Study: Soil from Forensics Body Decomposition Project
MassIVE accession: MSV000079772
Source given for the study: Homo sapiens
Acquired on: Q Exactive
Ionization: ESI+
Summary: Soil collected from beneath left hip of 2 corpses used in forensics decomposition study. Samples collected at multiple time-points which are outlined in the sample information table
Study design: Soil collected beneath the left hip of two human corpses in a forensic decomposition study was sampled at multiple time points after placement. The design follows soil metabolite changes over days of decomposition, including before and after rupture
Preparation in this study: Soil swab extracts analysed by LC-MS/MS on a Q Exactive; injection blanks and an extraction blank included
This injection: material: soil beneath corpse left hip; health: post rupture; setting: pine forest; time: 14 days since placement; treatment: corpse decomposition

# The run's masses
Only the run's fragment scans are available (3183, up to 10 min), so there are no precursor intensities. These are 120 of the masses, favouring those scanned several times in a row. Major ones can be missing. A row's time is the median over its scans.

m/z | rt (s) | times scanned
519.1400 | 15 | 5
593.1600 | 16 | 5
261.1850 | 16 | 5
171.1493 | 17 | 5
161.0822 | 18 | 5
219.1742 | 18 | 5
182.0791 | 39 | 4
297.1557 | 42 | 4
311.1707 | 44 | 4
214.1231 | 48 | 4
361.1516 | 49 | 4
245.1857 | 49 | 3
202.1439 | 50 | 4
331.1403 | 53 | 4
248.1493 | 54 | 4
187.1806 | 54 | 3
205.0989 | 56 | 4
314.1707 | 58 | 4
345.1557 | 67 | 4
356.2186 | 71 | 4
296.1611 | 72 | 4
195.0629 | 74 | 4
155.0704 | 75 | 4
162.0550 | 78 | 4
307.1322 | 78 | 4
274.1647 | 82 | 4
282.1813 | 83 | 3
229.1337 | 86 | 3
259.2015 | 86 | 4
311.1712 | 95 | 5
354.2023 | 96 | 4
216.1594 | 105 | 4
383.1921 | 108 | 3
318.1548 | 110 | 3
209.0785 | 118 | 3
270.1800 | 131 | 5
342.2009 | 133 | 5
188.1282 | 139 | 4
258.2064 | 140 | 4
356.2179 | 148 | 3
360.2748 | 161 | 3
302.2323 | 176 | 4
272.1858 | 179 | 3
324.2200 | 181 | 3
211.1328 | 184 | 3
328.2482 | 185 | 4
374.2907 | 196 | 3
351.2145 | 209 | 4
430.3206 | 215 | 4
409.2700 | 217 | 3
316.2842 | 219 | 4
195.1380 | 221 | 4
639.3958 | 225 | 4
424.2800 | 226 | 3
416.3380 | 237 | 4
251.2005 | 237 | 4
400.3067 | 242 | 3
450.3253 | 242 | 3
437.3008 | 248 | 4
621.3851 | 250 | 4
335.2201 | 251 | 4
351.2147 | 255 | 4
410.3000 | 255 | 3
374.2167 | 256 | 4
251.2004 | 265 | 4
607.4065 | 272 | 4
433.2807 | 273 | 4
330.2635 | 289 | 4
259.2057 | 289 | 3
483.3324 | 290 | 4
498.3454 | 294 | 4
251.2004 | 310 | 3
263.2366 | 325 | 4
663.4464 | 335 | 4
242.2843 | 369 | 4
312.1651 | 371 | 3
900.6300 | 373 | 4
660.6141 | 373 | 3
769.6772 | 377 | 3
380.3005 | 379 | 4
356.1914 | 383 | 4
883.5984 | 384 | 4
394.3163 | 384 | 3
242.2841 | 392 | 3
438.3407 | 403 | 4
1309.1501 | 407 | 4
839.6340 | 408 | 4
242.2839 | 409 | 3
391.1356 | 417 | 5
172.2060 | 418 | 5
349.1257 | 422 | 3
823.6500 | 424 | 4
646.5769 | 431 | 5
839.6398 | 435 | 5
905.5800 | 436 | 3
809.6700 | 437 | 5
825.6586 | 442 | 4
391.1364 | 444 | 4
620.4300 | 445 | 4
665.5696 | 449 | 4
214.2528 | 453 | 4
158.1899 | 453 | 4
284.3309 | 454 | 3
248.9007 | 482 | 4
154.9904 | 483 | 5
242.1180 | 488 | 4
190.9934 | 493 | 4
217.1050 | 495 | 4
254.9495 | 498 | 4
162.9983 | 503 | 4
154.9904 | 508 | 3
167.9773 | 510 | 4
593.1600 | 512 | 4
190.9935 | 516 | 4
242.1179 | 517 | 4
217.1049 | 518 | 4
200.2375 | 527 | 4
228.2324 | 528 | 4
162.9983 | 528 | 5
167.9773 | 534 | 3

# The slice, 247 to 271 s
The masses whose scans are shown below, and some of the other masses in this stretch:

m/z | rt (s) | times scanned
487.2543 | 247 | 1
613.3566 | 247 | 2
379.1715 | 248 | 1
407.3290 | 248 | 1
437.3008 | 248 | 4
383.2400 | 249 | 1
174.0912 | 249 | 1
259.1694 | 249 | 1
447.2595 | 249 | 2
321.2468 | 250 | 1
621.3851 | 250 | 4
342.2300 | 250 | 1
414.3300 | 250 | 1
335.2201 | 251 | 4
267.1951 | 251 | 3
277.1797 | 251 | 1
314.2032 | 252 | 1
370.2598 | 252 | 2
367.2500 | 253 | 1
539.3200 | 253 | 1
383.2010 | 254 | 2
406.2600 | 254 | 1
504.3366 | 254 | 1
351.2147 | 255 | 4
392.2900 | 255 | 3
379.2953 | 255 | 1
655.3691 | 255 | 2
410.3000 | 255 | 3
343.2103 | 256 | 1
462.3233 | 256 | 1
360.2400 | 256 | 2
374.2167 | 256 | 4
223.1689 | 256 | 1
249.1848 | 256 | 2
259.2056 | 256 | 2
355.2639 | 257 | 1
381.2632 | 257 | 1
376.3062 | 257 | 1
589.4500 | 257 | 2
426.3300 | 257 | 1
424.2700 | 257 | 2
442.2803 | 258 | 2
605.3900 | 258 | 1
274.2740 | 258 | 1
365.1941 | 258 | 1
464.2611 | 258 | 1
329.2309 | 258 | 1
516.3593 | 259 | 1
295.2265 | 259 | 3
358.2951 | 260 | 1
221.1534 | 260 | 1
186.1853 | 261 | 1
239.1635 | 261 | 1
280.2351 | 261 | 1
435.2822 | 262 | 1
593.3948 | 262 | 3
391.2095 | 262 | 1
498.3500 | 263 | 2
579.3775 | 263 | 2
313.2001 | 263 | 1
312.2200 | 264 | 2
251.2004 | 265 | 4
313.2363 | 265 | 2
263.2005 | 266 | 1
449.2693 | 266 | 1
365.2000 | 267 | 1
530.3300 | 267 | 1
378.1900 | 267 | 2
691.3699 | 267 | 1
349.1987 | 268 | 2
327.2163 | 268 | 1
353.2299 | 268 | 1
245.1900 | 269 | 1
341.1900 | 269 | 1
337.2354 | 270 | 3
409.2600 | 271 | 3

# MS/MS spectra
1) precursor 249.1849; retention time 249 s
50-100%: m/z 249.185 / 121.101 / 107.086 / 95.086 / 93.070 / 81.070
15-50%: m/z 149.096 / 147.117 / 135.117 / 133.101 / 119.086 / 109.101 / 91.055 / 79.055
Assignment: Composition C16H25O2+; not identified further. Estimated probability 1.00.
Fragment ions: 249.185 C16H25O2+ (precursor); 149.096 C10H13O+; 147.117 C11H15+; 135.117 C10H15+; 119.086 C9H11+; 109.101 C8H13+; 107.086 C8H11+; 95.086 C7H11+; 93.070 C7H9+; 91.055 C7H7+; 81.070 C6H9+; 79.055 C6H7+

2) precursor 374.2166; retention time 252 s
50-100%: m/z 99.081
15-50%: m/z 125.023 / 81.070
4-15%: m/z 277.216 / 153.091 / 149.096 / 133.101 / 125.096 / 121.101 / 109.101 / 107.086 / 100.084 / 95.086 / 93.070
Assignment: Ion C18H32NO7+, likely [M+NH4]+ of C18H28O7; structure open. Estimated probability 0.88.
Ranked candidates for C18H28O7 [M+NH4]+: 23% OC1(O)C(C2COC3(CCCCC3)O2)OC2OC3(CCCCC3)OC21; 23% OC1(O)OC(C2COC3(CCCCC3)O2)C2OC3(CCCCC3)OC21; 54% other
Fragment ions: 153.091 C9H13O2+; 149.096 C10H13O+; 125.023 C6H5O3+; 109.101 C8H13+; 107.086 C8H11+; 99.081 C6H11O+; 95.086 C7H11+; 93.070 C7H9+; 81.070 C6H9+

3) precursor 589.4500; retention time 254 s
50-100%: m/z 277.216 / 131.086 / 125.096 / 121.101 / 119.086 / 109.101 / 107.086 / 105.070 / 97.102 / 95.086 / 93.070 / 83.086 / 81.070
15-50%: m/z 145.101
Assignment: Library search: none. Formula: undetermined. Small ions: 145.101 C11H13+, 131.086 C10H11+, 119.086 C9H11+, 109.101 C8H13+, 107.086 C8H11+, 105.070 C8H9+, 97.102 C7H13+, 95.086 C7H11+, 93.070 C7H9+, 83.086 C6H11+, 81.070 C6H9+.

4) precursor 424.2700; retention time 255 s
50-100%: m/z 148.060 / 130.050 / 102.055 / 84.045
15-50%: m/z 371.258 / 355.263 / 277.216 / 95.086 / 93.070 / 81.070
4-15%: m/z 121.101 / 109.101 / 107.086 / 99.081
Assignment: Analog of FA 16:3 amide of glutamic acid; mass difference +44.0262, +C2H4O. So [M+H]+ of C23H37NO6. The scaffold is a hypothesis.
Fragment ions: 277.216 C18H29O2+; 148.060 C5H10NO4+; 130.050 C5H8NO3+; 109.101 C8H13+; 107.086 C8H11+; 102.055 C4H8NO2+; 99.081 C6H11O+; 95.086 C7H11+; 93.070 C7H9+; 84.045 C4H6NO+; 81.070 C6H9+

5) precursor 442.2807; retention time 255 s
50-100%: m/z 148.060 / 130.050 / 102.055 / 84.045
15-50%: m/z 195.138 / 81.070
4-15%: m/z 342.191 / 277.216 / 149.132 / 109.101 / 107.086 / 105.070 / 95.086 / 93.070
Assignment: Ion C23H40NO7+, likely [M+H]+ of C23H39NO7; structure open. Estimated probability 0.72. Class: Carboxylic acids and derivatives.
Fragment ions: 342.191 C17H28NO6+; 277.216 C18H29O2+; 195.138 C12H19O2+; 149.132 C11H17+; 148.060 C5H10NO4+; 130.050 C5H8NO3+; 109.101 C8H13+; 107.086 C8H11+; 105.070 C8H9+; 102.055 C4H8NO2+; 95.086 C7H11+; 93.070 C7H9+; 84.045 C4H6NO+; 81.070 C6H9+

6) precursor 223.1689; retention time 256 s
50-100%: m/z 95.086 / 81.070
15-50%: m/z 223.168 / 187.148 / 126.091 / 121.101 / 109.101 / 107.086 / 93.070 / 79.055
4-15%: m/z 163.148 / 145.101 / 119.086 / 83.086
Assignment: Composition C14H23O2+; not identified further. Estimated probability 1.00.
Fragment ions: 223.168 C14H23O2+ (precursor); 187.148 C14H19+ loss of 2 H2O; 163.148 C12H19+ loss of C2H4O2; 145.101 C11H13+; 119.086 C9H11+; 109.101 C8H13+; 107.086 C8H11+; 95.086 C7H11+; 93.070 C7H9+; 83.086 C6H11+; 81.070 C6H9+; 79.055 C6H7+

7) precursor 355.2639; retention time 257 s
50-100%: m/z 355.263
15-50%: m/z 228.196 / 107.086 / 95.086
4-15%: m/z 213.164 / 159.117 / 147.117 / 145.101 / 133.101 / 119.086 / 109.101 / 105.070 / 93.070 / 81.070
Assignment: Composition C24H35O2+; not identified further. Estimated probability 1.00. Class: Steroids and steroid derivatives.
Ranked candidates for C24H38O4 [M+H-2H2O]+: 33% Apocholic acid, CC(CCC(=O)O)C1CCC2=C3CCC4CC(O)CCC4(C)C3CC(O)C21C; 11% CC(CCC(=O)O)C1CCC2C3C(O)CC4CCC=CC4(C)C3CC(O)C12C; 56% other
Fragment ions: 355.263 C24H35O2+ (precursor); 213.164 C16H21+; 159.117 C12H15+; 147.117 C11H15+; 145.101 C11H13+; 119.086 C9H11+; 109.101 C8H13+; 107.086 C8H11+; 105.070 C8H9+; 95.086 C7H11+; 93.070 C7H9+; 81.070 C6H9+

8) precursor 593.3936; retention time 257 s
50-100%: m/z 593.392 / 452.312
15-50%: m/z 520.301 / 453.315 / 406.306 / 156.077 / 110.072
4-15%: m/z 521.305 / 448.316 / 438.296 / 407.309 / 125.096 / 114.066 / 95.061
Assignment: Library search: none. Formula: undetermined. Small ions: 156.077 C6H10N3O2+, 114.066 C4H8N3O+, 110.072 C5H8N3+, 95.061 C5H7N2+.

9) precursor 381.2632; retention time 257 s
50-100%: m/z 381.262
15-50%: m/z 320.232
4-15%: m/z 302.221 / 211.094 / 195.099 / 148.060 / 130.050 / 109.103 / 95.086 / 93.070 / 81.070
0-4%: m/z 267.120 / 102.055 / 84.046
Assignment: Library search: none. Formula: undetermined. Small ions: 130.050 C5H8NO3+, 102.055 C4H8NO2+, 95.086 C7H11+, 93.070 C7H9+, 81.070 C6H9+.

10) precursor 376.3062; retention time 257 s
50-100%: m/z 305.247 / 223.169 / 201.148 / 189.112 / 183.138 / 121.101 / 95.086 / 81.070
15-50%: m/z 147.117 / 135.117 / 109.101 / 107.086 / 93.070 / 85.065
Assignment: Ion C20H42NO5+, likely [M+NH4]+ of C20H38O5; structure open. Estimated probability 0.76.
Fragment ions: 305.247 C20H33O2+; 201.148 C11H21O3+; 189.112 C9H17O4+; 183.138 C11H19O2+; 147.117 C11H15+; 135.117 C10H15+; 109.101 C8H13+; 107.086 C8H11+; 95.086 C7H11+; 93.070 C7H9+; 85.065 C5H9O+; 81.070 C6H9+

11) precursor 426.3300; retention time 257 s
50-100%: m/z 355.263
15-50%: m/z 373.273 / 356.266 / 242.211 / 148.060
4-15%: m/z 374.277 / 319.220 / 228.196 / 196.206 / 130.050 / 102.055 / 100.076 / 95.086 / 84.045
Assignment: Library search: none. Formula: undetermined. Small ions: 130.050 C5H8NO3+, 102.055 C4H8NO2+, 100.076 C5H10NO+, 95.086 C7H11+, 84.045 C4H6NO+.

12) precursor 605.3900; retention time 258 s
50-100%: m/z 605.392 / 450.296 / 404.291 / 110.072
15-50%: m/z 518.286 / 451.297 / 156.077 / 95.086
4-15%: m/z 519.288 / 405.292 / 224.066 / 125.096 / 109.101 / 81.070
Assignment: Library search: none. Formula: undetermined. Small ions: 156.077 C6H10N3O2+, 110.072 C5H8N3+, 109.101 C8H13+, 95.086 C7H11+, 81.070 C6H9+.

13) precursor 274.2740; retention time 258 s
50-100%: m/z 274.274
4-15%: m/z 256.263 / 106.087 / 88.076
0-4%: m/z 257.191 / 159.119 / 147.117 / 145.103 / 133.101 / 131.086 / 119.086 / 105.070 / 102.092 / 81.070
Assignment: Composition C16H36NO2+; not identified further.

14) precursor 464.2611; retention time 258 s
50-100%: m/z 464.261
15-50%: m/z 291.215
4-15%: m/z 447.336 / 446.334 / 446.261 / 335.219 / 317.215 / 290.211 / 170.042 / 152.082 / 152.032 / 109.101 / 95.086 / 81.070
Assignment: Appears at about the same time as scan 5, and together they fit one molecule, C23H39NO7, as [M+H]+ there and [M+Na]+ here. The ion is then C23H39NNaO7+.
Fragment ions: 464.261 C23H39NNaO7+ (precursor); 335.219 C18H32NaO4+; 290.211 C18H28NO2+; 170.042 C5H9NNaO4+; 152.032 C5H7NNaO3+; 109.101 C8H13+; 95.086 C7H11+; 81.070 C6H9+

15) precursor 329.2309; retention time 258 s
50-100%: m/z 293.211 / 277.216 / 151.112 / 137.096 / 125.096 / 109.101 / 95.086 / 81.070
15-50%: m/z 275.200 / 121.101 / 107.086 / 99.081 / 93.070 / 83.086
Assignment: Ion formula probably C18H33O5+. This scan alone may not settle the call. Estimated probability 0.86.
Fragment ions: 293.211 C18H29O3+ loss of 2 H2O; 275.200 C18H27O2+ loss of 3 H2O; 151.112 C10H15O+; 137.096 C9H13O+; 109.101 C8H13+; 107.086 C8H11+; 99.081 C6H11O+; 95.086 C7H11+; 93.070 C7H9+; 83.086 C6H11+; 81.070 C6H9+

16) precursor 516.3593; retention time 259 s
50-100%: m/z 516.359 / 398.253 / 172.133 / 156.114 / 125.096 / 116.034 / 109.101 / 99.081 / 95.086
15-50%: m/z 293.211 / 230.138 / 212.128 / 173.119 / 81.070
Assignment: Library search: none. Formula: undetermined. Small ions: 116.034 C4H6NO3+, 109.101 C8H13+, 99.081 C6H11O+, 95.086 C7H11+, 81.070 C6H9+.

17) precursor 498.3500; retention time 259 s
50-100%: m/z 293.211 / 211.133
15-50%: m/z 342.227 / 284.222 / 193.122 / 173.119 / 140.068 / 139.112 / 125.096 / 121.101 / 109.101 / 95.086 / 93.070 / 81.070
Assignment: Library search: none. Formula: undetermined. Small ions: 139.112 C9H15O+, 109.101 C8H13+, 95.086 C7H11+, 93.070 C7H9+, 81.070 C6H9+.

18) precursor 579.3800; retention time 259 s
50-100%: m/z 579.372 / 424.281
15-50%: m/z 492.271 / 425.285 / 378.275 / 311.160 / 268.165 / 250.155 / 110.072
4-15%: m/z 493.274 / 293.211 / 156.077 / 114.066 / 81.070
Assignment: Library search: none. Formula: undetermined. Small ions: 156.077 C6H10N3O2+, 114.066 C4H8N3O+, 110.072 C5H8N3+, 81.070 C6H9+.

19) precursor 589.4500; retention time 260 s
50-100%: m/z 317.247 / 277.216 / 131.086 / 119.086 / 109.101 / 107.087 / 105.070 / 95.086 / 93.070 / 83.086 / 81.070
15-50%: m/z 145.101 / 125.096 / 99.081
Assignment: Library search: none. Formula: undetermined. Small ions: 145.101 C11H13+, 131.086 C10H11+, 119.086 C9H11+, 109.101 C8H13+, 105.070 C8H9+, 99.081 C6H11O+, 95.086 C7H11+, 93.070 C7H9+, 83.086 C6H11+, 81.070 C6H9+.

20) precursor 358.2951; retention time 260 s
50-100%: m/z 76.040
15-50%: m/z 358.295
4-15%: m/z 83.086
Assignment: Composition C20H40NO4+; not identified further. Estimated probability 1.00. Class: Carboxylic acids and derivatives.
Fragment ions: 358.295 C20H40NO4+ (precursor); 83.086 C6H11+; 76.040 C2H6NO2+

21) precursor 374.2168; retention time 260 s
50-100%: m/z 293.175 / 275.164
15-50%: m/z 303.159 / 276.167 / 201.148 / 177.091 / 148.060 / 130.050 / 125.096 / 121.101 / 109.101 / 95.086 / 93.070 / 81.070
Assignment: Ion formula probably C18H32NO7+. This ion alone may not settle the call. Estimated probability 0.72.
Fragment ions: 303.159 C18H23O4+; 293.175 C17H25O4+; 275.164 C17H23O3+; 201.148 C11H21O3+; 177.091 C11H13O2+; 148.060 C5H10NO4+; 130.050 C5H8NO3+; 109.101 C8H13+; 95.086 C7H11+; 93.070 C7H9+; 81.070 C6H9+

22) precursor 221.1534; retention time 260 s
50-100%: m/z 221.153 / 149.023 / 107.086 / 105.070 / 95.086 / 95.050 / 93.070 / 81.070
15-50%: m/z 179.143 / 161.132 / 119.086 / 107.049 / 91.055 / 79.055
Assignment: Composition C14H21O2+; not identified further. Estimated probability 1.00.
Fragment ions: 221.153 C14H21O2+ (precursor); 179.143 C12H19O+ loss of C2H2O; 161.132 C12H17+ loss of C2H4O2; 119.086 C9H11+; 107.086 C8H11+; 107.049 C7H7O+; 105.070 C8H9+; 95.086 C7H11+; 95.050 C6H7O+; 93.070 C7H9+; 91.055 C7H7+; 81.070 C6H9+; 79.055 C6H7+

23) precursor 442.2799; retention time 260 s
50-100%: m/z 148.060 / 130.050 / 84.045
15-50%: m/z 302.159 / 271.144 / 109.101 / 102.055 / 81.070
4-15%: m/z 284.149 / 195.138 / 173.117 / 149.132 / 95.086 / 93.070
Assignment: Ion C23H40NO7+, likely [M+H]+ of C23H39NO7; structure open. Estimated probability 0.72. Class: Carboxylic acids and derivatives.
Fragment ions: 302.159 C14H24NO6+; 284.149 C14H22NO5+; 195.138 C12H19O2+; 173.117 C9H17O3+; 149.132 C11H17+; 148.060 C5H10NO4+; 130.050 C5H8NO3+; 109.101 C8H13+; 102.055 C4H8NO2+; 95.086 C7H11+; 93.070 C7H9+; 84.045 C4H6NO+; 81.070 C6H9+

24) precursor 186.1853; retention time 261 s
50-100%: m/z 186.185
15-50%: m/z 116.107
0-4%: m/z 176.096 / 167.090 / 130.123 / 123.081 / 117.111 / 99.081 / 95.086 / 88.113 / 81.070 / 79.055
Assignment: Tentatively N-pentylhexanamide, CCCCCNC(=O)CCCCC or a related isomer (C11H23NO, [M+H]+). Estimated probability 0.61.
Fragment ions: 186.185 C11H24NO+ (precursor); 130.123 C7H16NO+ loss of C4H8; 116.107 C6H14NO+ loss of C5H10; 99.081 C6H11O+ loss of C5H13N; 95.086 C7H11+; 88.113 C5H14N+ loss of C6H10O; 81.070 C6H9+; 79.055 C6H7+

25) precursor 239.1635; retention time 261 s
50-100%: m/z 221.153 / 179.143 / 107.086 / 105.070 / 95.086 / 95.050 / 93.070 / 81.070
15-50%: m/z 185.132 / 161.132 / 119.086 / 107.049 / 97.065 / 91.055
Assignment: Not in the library, but it fragments like 8-[3-oxo-2-[(E)-pent-2-enyl]cyclopenten-1-yl]octanoic acid (CCC=CCC1=C(CCCCCCCC(=O)O)CCC1=O) offset by -54.0470 = -C4H6. Formula C14H22O3, [M+H]+. Treat the relationship as a lead only.
Fragment ions: 221.153 C14H21O2+ loss of H2O; 119.086 C9H11+; 107.086 C8H11+; 107.049 C7H7O+; 105.070 C8H9+; 97.065 C6H9O+; 95.086 C7H11+; 95.050 C6H7O+; 93.070 C7H9+; 91.055 C7H7+; 81.070 C6H9+

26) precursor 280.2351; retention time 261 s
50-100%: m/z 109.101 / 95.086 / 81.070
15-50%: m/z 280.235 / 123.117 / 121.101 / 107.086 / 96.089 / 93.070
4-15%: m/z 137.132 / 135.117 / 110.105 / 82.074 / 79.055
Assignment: Composition C18H31O2+; not identified further. The selected precursor is its M+1 isotope peak. Estimated probability 0.94.

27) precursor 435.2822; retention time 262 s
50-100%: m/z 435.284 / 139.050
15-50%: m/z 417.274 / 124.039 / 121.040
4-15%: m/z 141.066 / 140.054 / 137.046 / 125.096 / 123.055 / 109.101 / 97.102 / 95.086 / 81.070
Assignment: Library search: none. Tentative formulas, best first: C22H40N2NaO5+, score 0.10. Small ions: 141.066 C6H9N2O2+, 139.050 C6H7N2O2+, 137.046 C5H5N4O+, 124.039 C6H6NO2+, 123.055 C6H7N2O+, 109.101 C8H13+, 97.102 C7H13+, 95.086 C7H11+, 81.070 C6H9+.

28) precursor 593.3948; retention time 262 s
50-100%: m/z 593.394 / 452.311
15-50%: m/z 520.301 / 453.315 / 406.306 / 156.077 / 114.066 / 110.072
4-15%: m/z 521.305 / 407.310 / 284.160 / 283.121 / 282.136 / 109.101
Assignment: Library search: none. Formula: undetermined. Small ions: 156.077 C6H10N3O2+, 114.066 C4H8N3O+, 110.072 C5H8N3+, 109.101 C8H13+.

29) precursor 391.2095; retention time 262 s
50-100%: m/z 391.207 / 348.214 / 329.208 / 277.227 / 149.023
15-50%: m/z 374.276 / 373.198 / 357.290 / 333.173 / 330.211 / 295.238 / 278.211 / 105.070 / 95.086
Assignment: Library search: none. Formula: undetermined. Small ions: 105.070 C8H9+, 95.086 C7H11+.

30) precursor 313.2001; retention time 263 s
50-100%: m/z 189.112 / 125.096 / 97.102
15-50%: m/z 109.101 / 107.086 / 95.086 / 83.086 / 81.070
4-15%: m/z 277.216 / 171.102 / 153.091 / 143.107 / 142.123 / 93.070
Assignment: Ion formula probably C17H29O5+. Estimated probability 0.88.
Fragment ions: 189.112 C9H17O4+; 171.102 C9H15O3+; 153.091 C9H13O2+; 143.107 C8H15O2+; 109.101 C8H13+; 107.086 C8H11+; 97.102 C7H13+; 95.086 C7H11+; 93.070 C7H9+; 83.086 C6H11+; 81.070 C6H9+

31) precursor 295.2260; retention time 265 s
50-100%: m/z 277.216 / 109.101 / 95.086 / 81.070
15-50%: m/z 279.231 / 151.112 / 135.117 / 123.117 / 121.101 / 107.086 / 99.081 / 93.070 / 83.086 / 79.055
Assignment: Composition C18H31O3+; not identified further. Estimated probability 1.00.
Fragment ions: 277.216 C18H29O2+ loss of H2O; 151.112 C10H15O+; 135.117 C10H15+; 123.117 C9H15+; 109.101 C8H13+; 107.086 C8H11+; 99.081 C6H11O+; 95.086 C7H11+; 93.070 C7H9+; 83.086 C6H11+; 81.070 C6H9+; 79.055 C6H7+

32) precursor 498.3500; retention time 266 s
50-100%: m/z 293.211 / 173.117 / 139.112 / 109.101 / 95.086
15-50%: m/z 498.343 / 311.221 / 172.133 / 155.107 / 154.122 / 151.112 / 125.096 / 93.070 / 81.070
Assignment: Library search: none. Formula: undetermined. Small ions: 173.117 C9H17O3+, 139.112 C9H15O+, 109.101 C8H13+, 95.086 C7H11+, 93.070 C7H9+, 81.070 C6H9+.

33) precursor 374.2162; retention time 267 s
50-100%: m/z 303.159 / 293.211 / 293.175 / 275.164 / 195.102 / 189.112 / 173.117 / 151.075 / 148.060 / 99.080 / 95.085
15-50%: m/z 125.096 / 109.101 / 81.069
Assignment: Ion formula probably C18H32NO7+. This ion alone may not settle the call. Estimated probability 0.51.
Fragment ions: 303.159 C18H23O4+; 293.175 C17H25O4+; 275.164 C17H23O3+; 195.102 C11H15O3+; 189.112 C9H17O4+; 173.117 C9H17O3+; 151.075 C9H11O2+; 148.060 C5H10NO4+; 109.101 C8H13+; 99.080 C6H11O+; 95.085 C7H11+; 81.069 C6H9+

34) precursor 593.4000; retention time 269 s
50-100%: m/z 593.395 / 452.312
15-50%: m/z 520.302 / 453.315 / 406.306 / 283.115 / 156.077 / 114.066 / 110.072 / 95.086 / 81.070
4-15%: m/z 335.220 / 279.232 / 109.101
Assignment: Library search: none. Formula: undetermined. Small ions: 156.077 C6H10N3O2+, 114.066 C4H8N3O+, 110.072 C5H8N3+, 109.101 C8H13+, 95.086 C7H11+, 81.070 C6H9+.

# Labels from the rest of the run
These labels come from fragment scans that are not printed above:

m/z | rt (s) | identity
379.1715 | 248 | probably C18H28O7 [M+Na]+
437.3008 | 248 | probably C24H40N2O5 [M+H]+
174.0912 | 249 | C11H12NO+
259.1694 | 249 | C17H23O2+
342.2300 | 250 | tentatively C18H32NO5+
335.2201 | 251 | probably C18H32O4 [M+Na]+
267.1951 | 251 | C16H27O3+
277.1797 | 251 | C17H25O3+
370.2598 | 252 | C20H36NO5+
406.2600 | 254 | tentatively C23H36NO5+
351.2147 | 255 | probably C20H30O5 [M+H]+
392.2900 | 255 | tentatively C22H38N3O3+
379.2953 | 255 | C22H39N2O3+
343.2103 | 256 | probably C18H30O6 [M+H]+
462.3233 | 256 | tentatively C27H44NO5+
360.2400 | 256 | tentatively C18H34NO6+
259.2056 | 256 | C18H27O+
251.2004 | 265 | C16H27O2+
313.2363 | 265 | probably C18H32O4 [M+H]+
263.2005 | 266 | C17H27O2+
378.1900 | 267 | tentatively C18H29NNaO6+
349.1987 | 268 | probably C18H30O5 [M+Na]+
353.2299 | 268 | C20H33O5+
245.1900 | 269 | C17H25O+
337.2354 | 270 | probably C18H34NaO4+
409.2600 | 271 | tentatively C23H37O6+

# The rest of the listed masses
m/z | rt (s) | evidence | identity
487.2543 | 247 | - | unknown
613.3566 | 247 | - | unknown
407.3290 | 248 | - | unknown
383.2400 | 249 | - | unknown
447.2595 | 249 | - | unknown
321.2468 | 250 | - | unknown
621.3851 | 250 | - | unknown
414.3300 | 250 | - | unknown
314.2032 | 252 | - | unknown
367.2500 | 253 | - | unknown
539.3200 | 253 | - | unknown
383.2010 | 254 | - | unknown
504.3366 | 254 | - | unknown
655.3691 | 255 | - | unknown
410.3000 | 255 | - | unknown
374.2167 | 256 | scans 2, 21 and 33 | probably C18H28O7 [M+NH4]+
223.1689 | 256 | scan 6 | C14H23O2+
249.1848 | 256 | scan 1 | C16H25O2+
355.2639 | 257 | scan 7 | C24H35O2+
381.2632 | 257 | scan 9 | unknown
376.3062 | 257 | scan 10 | probably C20H38O5 [M+NH4]+
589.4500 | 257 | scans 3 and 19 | unknown
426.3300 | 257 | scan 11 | unknown
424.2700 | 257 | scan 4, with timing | probably [M+H-H2O]+ of the molecule that gives 442.2803 (C23H39NO7)
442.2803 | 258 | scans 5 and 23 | probably C23H39NO7 [M+H]+
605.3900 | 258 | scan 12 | unknown
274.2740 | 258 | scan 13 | probably C16H36NO2+
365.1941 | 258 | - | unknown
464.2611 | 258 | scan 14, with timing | probably [M+Na]+ of the molecule that gives 442.2803 (C23H39NO7)
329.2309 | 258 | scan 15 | tentatively C18H33O5+
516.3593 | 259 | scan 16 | unknown
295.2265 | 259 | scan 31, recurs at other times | C18H31O3+ (perhaps background, or a peak's tail)
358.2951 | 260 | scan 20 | C20H40NO4+
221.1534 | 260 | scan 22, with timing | probably [M+H-H2O]+ of the molecule that gives 239.1635 (C14H22O3)
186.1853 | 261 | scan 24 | tentatively N-pentylhexanamide or an isomer, C11H23NO [M+H]+
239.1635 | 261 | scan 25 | probably C14H22O3 [M+H]+
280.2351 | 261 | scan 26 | perhaps an isotope peak of C18H31O2+
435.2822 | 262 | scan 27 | unknown
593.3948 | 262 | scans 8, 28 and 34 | unknown
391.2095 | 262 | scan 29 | unknown
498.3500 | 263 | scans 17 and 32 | unknown
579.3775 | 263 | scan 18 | unknown
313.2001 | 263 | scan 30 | tentatively C17H29O5+
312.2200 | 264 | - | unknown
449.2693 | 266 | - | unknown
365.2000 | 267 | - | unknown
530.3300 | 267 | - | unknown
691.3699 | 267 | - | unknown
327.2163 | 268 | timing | probably [M+H]+ of the molecule that gives 349.1987 (C18H30O5)
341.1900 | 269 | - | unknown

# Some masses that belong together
- At 258 s, 3 masses probably come from one molecule, C23H39NO7: 442.2803 [M+H]+, 464.2611 [M+Na]+ and 424.2700 [M+H-H2O]+.
- At 261 s, 2 masses probably come from one molecule, C14H22O3: 239.1635 [M+H]+ and 221.1534 [M+H-H2O]+.
- At 268 s, 2 masses probably come from one molecule, C18H30O5: 349.1987 [M+Na]+ and 327.2163 [M+H]+.